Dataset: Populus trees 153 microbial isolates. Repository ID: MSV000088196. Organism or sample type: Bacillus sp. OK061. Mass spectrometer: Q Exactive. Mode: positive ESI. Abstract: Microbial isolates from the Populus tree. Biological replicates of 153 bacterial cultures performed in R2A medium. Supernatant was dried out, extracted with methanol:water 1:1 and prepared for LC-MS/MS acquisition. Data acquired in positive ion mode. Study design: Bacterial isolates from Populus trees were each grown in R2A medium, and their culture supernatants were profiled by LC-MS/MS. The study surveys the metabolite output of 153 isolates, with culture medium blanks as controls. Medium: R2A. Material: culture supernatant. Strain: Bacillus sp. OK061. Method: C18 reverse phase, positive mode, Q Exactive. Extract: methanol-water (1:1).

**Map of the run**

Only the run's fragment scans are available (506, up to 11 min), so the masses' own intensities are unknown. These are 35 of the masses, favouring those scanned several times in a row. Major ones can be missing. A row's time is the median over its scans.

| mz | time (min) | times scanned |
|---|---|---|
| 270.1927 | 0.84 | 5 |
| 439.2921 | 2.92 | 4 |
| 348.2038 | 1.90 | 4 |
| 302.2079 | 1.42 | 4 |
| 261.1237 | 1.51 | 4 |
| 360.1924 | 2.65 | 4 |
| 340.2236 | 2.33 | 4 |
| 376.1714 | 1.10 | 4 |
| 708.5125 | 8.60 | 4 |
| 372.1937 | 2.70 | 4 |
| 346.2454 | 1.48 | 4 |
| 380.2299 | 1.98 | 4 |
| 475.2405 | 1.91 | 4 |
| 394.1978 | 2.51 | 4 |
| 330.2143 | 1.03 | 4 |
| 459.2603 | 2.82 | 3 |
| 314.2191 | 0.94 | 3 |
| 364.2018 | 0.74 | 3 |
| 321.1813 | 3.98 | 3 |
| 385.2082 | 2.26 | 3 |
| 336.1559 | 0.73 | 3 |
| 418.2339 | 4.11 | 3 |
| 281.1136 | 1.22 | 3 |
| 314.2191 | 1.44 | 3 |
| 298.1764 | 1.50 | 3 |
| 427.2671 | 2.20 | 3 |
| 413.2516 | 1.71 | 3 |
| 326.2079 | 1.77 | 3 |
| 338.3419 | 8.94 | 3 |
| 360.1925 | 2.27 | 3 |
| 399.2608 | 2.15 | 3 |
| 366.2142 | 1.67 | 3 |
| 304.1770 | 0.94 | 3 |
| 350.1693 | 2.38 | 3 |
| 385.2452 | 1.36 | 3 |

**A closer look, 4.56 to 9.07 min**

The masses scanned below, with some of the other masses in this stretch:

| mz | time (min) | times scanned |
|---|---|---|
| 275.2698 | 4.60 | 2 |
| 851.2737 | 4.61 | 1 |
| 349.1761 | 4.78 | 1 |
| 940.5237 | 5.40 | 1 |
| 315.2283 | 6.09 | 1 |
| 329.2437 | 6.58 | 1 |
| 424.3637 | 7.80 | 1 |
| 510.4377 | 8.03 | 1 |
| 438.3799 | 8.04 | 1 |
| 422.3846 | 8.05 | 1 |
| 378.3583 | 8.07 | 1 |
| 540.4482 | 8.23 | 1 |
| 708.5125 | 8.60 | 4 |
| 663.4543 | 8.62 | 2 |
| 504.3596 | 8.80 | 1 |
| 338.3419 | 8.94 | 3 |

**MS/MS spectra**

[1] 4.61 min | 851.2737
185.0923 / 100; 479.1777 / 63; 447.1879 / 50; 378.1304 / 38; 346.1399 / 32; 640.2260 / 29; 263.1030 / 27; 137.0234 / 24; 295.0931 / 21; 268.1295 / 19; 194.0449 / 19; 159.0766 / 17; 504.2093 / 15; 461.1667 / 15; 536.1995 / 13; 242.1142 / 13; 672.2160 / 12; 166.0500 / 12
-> Tentatively Bacillibactin F, CC1OC(=O)C(NC(=O)CNC(=O)c2cccc(O)c2O)C(C)OC(=O)C(NC(=O)CNC(=O)c2cccc(O)c2O)C(C)OC(=O)C1NC(=O)CNC(=O)c1ccccc1 or a related isomer (C39H42N6O16, [M+H]+). Likely class: Peptidomimetics.
Chance of each structure for C39H42N6O16 [M+H]+:
Bacillibactin F, CC1OC(=O)C(NC(=O)CNC(=O)c2cccc(O)c2O)C(C)OC(=O)C(NC(=O)CNC(=O)c2cccc(O)c2O)C(C)OC(=O)C1NC(=O)CNC(=O)c1ccccc1, p=0.11
something else, p=0.89
Fragment ions:
672.2160 C30H34N5O13+ (C9H9NO3 lost)
378.1304 C17H20N3O7+
346.1399 C17H20N3O5+
268.1295 C12H18N3O4+
263.1030 C13H15N2O4+
242.1142 C10H16N3O4+
194.0449 C9H8NO4+
185.0923 C8H13N2O3+
166.0500 C8H8NO3+
159.0766 C6H11N2O3+
137.0234 C7H5O3+

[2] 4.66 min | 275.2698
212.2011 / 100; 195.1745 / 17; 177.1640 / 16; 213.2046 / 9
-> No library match. Ranked ion formulas (unconfirmed): C15H35N2O2+ 0.13.

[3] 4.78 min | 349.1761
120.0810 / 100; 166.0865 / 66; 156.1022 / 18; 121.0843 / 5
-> Likely formula C18H24N2O5 ([M+H]+, ion C18H25N2O5+). Likely class: Carboxylic acids and derivatives.
Fragment ions:
166.0865 C9H12NO2+ (C9H13NO3 lost)
156.1022 C8H14NO2+ (C10H11NO3 lost)
120.0810 C8H10N+

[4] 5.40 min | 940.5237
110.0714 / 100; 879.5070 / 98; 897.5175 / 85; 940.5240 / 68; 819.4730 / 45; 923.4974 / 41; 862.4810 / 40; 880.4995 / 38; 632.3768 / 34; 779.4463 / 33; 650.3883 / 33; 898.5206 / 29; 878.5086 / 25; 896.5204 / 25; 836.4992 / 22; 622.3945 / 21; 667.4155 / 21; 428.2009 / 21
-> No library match. No confident formula. Precursor loses NH3 to 923.4974, HNCO to 897.5175. Low-mass fragments fit 110.0714 C5H8N3+.

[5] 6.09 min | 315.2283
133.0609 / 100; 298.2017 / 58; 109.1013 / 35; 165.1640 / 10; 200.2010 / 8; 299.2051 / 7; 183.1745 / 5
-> C16H30N2O4, [M+H]+: Asn-C12:0 or an isomer (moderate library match). CCCCCCCCCCCC(=O)NC(CC(N)=O)C(=O)O Branching and double-bond position are not determined by this spectrum.
Fragment ions:
298.2017 C16H28NO4+ (NH3 lost)
200.2010 C12H26NO+ (C4H5NO3 lost)
183.1745 C12H23O+ (C4H8N2O3 lost)
165.1640 C12H21+ (C4H10N2O4 lost)
133.0609 C4H9N2O3+ (C12H22O lost)
109.1013 C8H13+

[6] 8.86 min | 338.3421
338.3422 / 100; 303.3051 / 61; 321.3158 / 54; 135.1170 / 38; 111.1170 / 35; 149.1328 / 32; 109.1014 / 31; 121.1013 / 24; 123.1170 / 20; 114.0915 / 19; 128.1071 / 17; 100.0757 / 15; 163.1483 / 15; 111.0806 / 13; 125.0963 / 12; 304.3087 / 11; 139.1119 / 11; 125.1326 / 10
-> FA 22:1 amide, C22H43NO, [M+H]+ (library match). Double-bond position and branching are not determined.
Fragment ions:
338.3422 C22H44NO+ precursor
321.3158 C22H41O+ (NH3 lost)
303.3051 C22H39+ (H2O + NH3 lost)
163.1483 C12H19+
149.1328 C11H17+
139.1119 C9H15O+ (C13H29N lost)
135.1170 C10H15+
128.1071 C7H14NO+
125.1326 C9H17+
123.1170 C9H15+
121.1013 C9H13+
114.0915 C6H12NO+
111.1170 C8H15+
109.1014 C8H13+

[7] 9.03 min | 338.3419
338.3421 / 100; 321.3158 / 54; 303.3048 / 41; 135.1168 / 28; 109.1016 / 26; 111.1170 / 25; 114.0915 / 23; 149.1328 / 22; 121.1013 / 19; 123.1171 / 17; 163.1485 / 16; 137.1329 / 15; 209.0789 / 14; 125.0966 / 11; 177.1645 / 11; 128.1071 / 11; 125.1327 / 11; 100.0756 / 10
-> Tentative: FA 22:1 amide (C22H43NO, [M+H]+). Double-bond position and branching are not determined.
Fragment ions:
338.3421 C22H44NO+ precursor
321.3158 C22H41O+ (NH3 lost)
303.3048 C22H39+ (H2O + NH3 lost)
177.1645 C13H21+
163.1485 C12H19+
149.1328 C11H17+
137.1329 C10H17+
135.1168 C10H15+
128.1071 C7H14NO+
125.0966 C8H13O+
123.1171 C9H15+
121.1013 C9H13+
114.0915 C6H12NO+
111.1170 C8H15+
109.1016 C8H13+
100.0756 C5H10NO+

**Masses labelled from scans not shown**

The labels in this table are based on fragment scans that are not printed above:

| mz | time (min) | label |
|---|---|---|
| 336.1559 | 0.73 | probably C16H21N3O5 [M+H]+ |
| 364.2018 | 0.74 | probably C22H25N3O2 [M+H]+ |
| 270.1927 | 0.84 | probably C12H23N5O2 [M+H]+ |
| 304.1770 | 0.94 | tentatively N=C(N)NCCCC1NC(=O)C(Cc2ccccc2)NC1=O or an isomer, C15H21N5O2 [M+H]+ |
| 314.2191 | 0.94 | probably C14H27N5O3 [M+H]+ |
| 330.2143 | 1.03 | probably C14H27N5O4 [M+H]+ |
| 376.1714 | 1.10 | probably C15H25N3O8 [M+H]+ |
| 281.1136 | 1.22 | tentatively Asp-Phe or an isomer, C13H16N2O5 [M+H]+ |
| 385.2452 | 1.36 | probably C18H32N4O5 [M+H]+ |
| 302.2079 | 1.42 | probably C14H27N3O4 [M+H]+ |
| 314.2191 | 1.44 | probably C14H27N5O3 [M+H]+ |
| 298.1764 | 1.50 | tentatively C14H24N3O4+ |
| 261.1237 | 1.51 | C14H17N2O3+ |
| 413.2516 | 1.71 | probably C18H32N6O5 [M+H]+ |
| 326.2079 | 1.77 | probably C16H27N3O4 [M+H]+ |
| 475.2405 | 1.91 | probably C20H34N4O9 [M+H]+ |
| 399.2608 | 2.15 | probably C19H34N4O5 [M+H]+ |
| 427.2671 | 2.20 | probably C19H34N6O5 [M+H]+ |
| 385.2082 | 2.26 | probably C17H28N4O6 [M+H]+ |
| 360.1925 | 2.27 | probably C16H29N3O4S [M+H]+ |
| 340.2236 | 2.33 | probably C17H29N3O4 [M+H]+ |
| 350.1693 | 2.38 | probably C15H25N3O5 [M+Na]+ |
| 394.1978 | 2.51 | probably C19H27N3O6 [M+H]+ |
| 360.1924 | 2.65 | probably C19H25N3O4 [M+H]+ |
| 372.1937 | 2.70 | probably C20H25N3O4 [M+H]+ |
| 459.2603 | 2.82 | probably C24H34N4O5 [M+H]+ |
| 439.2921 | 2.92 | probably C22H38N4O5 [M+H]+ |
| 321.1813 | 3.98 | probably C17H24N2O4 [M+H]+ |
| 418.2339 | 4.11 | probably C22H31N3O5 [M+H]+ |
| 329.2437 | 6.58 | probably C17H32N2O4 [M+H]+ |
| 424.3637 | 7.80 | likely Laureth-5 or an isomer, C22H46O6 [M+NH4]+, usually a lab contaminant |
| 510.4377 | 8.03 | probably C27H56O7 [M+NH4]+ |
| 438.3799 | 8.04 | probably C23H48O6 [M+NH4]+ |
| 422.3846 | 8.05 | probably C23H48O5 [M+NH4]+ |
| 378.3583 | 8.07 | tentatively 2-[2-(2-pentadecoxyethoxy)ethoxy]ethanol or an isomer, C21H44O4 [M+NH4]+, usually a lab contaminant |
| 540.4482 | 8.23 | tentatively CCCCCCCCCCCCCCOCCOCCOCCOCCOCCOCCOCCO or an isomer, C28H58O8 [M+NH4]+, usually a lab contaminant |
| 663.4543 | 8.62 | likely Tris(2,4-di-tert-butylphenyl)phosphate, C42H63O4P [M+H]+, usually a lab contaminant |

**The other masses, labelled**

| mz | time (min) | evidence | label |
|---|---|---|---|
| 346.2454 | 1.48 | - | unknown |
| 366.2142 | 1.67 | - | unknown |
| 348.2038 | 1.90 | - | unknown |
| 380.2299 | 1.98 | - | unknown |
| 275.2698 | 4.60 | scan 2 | unknown |
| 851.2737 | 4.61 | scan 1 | tentatively Bacillibactin F or an isomer, C39H42N6O16 [M+H]+ |
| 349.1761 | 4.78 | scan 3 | probably C18H24N2O5 [M+H]+ |
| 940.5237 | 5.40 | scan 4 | unknown |
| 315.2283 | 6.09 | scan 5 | tentatively Asn-C12:0 or an isomer, C16H30N2O4 [M+H]+ |
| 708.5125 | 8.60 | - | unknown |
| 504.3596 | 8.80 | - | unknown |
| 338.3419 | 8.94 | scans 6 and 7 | putatively FA 22:1 amide, C22H43NO [M+H]+, usually a lab contaminant |